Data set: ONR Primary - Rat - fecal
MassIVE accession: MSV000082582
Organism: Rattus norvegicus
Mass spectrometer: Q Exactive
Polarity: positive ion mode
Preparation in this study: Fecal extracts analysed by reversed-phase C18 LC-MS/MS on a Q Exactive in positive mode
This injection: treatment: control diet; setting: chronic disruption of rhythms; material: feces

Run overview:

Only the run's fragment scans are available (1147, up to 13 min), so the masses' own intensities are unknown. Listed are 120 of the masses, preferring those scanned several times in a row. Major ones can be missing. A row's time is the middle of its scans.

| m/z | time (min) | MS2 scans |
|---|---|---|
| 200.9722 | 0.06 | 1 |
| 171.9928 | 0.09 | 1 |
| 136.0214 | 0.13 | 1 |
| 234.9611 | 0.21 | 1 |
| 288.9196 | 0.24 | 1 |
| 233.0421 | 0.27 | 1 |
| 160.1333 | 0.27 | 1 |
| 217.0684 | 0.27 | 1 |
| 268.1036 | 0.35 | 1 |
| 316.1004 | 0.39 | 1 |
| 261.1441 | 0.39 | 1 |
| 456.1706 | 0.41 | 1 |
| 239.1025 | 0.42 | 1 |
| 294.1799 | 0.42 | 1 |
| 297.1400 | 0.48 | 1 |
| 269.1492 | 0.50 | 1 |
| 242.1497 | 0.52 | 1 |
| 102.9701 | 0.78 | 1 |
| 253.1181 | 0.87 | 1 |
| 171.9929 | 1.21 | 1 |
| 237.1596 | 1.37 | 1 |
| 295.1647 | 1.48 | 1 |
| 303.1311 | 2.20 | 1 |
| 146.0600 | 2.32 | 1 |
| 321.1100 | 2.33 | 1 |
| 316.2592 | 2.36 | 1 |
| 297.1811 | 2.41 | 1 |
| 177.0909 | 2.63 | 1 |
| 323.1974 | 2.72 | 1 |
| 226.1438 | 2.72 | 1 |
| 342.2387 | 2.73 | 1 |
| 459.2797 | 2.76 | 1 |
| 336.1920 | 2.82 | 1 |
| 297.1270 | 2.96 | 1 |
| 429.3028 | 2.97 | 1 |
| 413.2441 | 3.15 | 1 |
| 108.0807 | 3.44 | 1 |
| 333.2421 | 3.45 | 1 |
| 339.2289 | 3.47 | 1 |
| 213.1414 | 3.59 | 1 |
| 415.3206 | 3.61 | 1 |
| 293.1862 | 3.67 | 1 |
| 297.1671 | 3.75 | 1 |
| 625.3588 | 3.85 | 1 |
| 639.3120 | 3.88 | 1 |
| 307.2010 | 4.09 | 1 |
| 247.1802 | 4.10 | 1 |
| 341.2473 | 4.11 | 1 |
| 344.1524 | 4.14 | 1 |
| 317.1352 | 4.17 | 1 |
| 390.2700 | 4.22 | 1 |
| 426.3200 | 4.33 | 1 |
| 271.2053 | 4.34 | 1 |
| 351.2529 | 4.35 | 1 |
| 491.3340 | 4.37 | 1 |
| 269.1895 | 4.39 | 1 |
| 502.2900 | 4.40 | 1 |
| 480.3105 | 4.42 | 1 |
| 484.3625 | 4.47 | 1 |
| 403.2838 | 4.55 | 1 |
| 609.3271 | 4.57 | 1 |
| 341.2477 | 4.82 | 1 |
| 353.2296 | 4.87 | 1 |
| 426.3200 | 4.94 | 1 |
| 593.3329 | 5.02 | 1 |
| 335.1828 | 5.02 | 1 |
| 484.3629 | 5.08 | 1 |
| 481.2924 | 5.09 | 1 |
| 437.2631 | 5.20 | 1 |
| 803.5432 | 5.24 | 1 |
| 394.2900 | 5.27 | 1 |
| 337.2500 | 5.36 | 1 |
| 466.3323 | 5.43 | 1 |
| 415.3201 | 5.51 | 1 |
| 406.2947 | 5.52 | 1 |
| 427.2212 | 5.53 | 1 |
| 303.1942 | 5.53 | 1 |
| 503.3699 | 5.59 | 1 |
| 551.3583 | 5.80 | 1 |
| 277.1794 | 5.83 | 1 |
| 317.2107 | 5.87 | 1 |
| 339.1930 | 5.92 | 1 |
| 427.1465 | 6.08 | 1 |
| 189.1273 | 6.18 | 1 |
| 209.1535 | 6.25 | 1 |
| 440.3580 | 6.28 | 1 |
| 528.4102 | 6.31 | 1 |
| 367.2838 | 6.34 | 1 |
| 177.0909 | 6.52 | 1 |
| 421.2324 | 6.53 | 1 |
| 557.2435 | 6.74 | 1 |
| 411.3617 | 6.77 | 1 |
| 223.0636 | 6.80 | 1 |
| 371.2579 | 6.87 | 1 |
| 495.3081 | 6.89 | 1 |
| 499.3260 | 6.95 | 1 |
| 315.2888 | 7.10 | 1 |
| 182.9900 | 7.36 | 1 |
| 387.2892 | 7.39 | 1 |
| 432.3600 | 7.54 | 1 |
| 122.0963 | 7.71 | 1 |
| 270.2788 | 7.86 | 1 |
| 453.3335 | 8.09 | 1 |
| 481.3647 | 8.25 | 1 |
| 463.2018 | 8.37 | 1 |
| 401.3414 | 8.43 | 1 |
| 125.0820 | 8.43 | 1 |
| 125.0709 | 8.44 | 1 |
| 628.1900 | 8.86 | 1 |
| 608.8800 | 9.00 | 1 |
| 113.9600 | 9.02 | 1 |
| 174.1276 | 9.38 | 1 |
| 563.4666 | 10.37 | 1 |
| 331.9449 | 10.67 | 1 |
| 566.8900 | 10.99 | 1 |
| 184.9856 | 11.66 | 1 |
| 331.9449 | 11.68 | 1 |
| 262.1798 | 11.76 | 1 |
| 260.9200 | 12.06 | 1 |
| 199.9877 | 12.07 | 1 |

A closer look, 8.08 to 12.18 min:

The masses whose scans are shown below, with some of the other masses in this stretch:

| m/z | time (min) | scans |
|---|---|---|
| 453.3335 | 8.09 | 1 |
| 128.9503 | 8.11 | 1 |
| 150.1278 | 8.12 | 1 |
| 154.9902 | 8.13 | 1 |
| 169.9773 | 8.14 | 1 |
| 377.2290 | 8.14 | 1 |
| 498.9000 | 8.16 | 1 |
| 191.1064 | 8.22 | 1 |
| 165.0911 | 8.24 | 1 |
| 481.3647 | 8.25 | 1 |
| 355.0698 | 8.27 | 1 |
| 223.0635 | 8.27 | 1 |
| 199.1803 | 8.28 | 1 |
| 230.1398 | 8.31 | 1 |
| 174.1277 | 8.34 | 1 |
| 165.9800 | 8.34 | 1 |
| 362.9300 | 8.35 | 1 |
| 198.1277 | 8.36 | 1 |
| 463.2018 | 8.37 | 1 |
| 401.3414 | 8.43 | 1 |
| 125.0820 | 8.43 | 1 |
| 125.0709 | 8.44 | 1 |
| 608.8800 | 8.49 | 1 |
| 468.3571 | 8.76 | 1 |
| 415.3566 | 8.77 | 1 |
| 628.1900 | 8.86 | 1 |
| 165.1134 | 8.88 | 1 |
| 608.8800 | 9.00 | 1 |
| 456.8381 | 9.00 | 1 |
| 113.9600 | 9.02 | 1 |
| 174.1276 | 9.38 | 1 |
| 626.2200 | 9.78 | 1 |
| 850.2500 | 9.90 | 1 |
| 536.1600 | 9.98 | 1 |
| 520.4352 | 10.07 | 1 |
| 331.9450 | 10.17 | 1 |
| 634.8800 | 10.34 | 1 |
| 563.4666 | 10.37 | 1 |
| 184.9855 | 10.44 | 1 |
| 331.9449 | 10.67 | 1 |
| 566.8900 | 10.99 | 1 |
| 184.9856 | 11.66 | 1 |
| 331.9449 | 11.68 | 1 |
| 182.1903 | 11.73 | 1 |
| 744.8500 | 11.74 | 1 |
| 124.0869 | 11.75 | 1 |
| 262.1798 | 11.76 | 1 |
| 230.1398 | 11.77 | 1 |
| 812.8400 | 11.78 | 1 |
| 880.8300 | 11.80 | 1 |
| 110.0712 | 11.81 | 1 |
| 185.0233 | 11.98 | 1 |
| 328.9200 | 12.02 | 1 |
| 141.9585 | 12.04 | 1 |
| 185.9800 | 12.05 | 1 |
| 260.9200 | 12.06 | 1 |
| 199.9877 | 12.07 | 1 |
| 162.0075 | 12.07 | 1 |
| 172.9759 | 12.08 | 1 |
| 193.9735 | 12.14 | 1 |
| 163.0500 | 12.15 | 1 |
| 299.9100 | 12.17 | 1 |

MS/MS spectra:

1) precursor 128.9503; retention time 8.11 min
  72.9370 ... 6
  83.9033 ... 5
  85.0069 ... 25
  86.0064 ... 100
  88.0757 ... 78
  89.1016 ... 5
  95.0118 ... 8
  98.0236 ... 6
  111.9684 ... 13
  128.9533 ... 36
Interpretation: Unassigned.

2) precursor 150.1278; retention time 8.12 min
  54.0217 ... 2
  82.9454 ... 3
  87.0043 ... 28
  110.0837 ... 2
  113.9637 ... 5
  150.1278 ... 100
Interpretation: Ion formula probably C10H16N+. This scan alone may not settle the call.

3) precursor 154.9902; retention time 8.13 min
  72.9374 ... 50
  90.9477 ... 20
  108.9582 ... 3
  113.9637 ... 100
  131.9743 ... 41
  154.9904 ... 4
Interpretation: Likely inorganic or metal-containing ion.

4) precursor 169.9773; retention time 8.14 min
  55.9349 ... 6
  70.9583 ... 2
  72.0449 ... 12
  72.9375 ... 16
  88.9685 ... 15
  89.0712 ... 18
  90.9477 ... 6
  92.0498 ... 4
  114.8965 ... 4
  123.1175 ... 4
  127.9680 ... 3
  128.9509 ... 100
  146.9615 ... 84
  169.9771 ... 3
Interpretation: Likely inorganic or metal-containing ion.

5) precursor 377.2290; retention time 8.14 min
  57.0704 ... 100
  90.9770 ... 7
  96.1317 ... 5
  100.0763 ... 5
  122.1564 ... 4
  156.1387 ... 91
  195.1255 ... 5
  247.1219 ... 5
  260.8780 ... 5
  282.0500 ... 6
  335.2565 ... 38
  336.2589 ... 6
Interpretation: By mass alone: 156.1387 C9H18NO+, 100.0763 C5H10NO+, 57.0704 C4H9+.

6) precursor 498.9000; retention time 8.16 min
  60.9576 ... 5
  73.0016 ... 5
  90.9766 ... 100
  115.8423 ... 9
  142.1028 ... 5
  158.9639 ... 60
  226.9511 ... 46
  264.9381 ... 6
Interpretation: Likely salt cluster ion.

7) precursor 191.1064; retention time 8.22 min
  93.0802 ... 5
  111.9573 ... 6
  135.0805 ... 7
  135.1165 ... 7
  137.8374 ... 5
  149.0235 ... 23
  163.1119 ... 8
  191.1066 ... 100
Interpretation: Ion formula C12H15O2+; adduct and structure open. This scan alone may not settle the call.

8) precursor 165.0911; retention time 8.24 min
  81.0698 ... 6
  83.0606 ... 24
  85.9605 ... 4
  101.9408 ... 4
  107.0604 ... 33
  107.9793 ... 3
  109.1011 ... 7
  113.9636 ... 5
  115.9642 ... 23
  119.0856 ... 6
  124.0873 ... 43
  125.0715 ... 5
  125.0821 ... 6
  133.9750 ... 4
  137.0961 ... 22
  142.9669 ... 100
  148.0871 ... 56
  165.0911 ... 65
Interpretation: C10H13O2+; most likely C10H12O2 as [M+H]+. No structure assigned.

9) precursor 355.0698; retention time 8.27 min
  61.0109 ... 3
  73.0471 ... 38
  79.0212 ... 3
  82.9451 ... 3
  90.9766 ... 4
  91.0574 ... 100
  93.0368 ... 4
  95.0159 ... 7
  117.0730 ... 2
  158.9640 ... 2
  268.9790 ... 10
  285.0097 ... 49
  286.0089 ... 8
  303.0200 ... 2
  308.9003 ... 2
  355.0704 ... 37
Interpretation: Likely siloxane background ion.

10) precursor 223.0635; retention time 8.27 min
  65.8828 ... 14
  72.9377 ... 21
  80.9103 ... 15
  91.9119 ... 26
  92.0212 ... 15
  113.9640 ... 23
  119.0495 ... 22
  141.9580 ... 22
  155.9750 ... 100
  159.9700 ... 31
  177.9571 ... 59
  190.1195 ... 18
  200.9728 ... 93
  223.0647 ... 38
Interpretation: Likely inorganic or metal-containing ion.

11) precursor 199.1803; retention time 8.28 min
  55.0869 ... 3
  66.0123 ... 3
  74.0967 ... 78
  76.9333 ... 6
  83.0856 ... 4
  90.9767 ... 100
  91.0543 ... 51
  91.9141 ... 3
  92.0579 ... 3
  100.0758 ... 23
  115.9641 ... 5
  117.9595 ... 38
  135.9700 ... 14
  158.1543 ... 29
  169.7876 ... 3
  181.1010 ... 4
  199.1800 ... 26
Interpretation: Ion formula probably C11H23N2O+. Class: Organic carbonic acids and derivatives.
Peak assignments:
  199.1800 precursor
  158.1543 C9H20NO+ (C2H3N lost)
  100.0758 C5H10NO+ (C6H13N lost)
  91.0543 C7H7+
  74.0967 C4H12N+ (C7H11NO lost)
Candidates for C11H22N2O [M+H]+, with the chance of each:
  3-cyclohexyl-1,1-diethylurea, CCN(CC)C(=O)NC1CCCCC1: 49%
  other: 51%

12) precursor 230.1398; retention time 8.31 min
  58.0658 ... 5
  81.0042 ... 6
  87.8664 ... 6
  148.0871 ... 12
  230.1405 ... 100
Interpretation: Ion formula probably C12H16N5+.
Peak assignments:
  230.1405 precursor
  148.0871 C8H10N3+ (C4H6N2 lost)
  58.0658 C3H8N+ (C9H8N4 lost)

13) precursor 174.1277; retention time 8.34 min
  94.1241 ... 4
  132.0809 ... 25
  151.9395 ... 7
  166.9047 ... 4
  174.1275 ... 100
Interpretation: C12H16N+; most likely C12H15N as [M+H]+. No structure assigned.
Peak assignments:
  174.1275 precursor
  132.0809 C9H10N+ (C3H6 lost)

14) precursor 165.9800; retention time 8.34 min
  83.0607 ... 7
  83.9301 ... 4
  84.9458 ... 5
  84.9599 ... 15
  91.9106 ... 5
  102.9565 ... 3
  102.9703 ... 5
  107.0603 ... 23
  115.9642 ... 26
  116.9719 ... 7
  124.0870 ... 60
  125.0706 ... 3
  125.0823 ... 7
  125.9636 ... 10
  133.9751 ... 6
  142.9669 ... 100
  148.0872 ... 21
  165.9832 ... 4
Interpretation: Likely inorganic or metal-containing ion. This scan alone may not settle the call.

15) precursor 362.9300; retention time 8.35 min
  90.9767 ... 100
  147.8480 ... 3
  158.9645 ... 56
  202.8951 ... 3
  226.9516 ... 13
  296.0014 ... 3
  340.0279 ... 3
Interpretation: Likely salt cluster ion.

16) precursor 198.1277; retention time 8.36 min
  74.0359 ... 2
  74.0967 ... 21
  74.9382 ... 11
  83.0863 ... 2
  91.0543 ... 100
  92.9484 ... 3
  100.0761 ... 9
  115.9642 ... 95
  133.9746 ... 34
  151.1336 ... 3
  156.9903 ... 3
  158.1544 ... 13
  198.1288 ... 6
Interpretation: Ion formula C14H16N+; adduct and structure open. Some main peaks are unassigned, so the spectrum may be mixed.

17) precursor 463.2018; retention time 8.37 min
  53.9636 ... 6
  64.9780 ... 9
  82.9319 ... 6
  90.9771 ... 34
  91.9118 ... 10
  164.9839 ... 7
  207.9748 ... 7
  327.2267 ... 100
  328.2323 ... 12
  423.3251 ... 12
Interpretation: Unassigned.

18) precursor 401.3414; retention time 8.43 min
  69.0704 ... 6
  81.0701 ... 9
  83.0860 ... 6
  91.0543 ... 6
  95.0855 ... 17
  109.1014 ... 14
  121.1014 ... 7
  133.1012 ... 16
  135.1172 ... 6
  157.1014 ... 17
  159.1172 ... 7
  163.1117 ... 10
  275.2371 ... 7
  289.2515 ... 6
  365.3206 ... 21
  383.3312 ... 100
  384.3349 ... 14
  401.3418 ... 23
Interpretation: Ion formula C27H45O2+; adduct and structure open. Class: Steroids and steroid derivatives.
Peak assignments:
  401.3418 precursor
  383.3312 C27H43O+ (H2O lost)
  365.3206 C27H41+ (2 H2O lost)
  275.2371 C19H31O+ (C8H14O lost)
  163.1117 C11H15O+
  159.1172 C12H15+
  157.1014 C12H13+
  135.1172 C10H15+
  133.1012 C10H13+
  121.1014 C9H13+
  109.1014 C8H13+
  95.0855 C7H11+
  91.0543 C7H7+
  83.0860 C6H11+
  81.0701 C6H9+
  69.0704 C5H9+

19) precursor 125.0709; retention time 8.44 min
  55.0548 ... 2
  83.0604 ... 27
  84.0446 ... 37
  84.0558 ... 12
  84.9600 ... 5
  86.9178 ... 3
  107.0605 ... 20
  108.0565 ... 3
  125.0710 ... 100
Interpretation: Ion formula C6H9N2O+; adduct and structure open.
Peak assignments:
  125.0710 precursor
  107.0605 C6H7N2+ (H2O lost)
  84.0446 C4H6NO+ (C2H3N lost)
  83.0604 C4H7N2+ (C2H2O lost)
  55.0548 C4H7+ (C2H2N2O lost)

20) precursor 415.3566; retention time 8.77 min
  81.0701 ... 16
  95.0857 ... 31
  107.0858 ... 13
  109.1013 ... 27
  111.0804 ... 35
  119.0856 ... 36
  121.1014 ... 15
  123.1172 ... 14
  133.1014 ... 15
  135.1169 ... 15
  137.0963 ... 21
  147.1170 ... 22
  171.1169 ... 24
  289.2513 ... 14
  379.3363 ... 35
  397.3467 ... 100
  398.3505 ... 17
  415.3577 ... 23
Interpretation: C28H47O2+; most likely C28H46O2 as [M+H]+. No structure assigned. Class: Steroids and steroid derivatives.
Peak assignments:
  415.3577 precursor
  397.3467 C28H45O+ (H2O lost)
  379.3363 C28H43+ (2 H2O lost)
  171.1169 C13H15+
  147.1170 C11H15+
  137.0963 C9H13O+
  135.1169 C10H15+
  133.1014 C10H13+
  123.1172 C9H15+
  121.1014 C9H13+
  119.0856 C9H11+
  111.0804 C7H11O+
  109.1013 C8H13+
  107.0858 C8H11+
  95.0857 C7H11+
  81.0701 C6H9+

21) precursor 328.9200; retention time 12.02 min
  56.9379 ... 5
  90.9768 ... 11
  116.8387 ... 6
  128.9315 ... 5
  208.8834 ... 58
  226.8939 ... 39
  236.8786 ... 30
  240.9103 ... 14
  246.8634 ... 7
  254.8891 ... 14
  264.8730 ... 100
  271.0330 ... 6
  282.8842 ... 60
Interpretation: Likely inorganic or metal-containing ion.

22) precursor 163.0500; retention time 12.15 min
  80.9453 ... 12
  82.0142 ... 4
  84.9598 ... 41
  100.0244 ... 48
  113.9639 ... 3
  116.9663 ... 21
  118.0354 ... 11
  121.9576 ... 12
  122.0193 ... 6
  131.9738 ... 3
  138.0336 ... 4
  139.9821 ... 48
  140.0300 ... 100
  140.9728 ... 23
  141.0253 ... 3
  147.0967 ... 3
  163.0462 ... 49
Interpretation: Ion formula probably C8H7N2O2+. Some main peaks are unassigned, so the spectrum may be mixed.

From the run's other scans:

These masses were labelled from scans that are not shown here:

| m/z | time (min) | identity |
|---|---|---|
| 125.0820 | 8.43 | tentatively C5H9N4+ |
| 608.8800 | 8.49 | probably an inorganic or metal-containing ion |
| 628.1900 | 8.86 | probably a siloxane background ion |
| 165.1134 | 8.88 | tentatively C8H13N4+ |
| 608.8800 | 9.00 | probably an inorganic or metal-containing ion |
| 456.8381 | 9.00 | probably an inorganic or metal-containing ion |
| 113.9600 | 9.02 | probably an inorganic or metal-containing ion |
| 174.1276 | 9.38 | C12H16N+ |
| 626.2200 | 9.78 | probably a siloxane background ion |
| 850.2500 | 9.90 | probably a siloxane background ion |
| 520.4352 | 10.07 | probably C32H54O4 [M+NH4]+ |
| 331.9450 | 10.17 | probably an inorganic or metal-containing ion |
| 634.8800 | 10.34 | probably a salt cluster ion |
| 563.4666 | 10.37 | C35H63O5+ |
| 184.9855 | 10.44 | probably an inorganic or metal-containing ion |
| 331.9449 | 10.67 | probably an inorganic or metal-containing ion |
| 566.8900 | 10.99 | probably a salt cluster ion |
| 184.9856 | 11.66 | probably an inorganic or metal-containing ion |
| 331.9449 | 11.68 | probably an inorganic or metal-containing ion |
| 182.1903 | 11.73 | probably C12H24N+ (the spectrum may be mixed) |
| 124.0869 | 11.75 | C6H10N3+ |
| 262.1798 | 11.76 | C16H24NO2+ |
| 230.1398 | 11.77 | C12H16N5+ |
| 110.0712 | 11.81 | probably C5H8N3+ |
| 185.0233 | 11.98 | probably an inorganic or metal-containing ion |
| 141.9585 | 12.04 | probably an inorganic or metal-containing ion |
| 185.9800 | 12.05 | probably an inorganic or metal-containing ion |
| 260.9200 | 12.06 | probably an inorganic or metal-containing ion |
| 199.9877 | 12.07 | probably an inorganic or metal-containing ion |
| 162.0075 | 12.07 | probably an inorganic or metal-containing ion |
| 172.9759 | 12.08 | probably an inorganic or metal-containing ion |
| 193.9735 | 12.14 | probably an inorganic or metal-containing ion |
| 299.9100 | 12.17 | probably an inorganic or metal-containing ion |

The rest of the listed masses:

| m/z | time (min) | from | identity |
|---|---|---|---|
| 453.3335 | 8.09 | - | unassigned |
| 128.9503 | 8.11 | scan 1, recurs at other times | unassigned (perhaps background, or a peak's tail) |
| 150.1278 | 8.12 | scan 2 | tentatively C10H16N+ |
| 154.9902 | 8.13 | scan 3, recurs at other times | probably an inorganic or metal-containing ion (perhaps background, or a peak's tail) |
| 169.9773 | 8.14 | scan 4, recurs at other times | probably an inorganic or metal-containing ion (perhaps background, or a peak's tail) |
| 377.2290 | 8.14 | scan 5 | unassigned |
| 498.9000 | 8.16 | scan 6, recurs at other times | probably a salt cluster ion (perhaps background, or a peak's tail) |
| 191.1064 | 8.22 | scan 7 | probably C12H15O2+ |
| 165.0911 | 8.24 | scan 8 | probably C10H12O2 [M+H]+ |
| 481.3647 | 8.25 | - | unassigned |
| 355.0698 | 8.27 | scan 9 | probably a siloxane background ion |
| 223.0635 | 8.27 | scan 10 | probably an inorganic or metal-containing ion |
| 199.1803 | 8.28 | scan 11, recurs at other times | tentatively C11H23N2O+ (perhaps background, or a peak's tail) |
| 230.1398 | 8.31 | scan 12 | tentatively C12H16N5+ |
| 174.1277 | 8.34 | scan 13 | probably C12H15N [M+H]+ |
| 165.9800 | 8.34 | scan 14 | probably an inorganic or metal-containing ion |
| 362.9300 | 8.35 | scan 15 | probably a salt cluster ion |
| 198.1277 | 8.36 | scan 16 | probably C14H16N+ (the spectrum may be mixed) |
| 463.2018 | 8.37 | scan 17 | unassigned |
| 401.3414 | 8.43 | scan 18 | C27H45O2+ |
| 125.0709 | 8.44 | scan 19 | C6H9N2O+ |
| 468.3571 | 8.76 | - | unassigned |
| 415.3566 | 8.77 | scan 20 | probably C28H46O2 [M+H]+ |
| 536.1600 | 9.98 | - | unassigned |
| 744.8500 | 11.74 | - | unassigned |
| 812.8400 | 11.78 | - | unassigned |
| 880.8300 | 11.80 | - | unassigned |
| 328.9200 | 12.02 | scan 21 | probably an inorganic or metal-containing ion |
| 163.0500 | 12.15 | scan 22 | tentatively C8H7N2O2+ (the spectrum may be mixed) |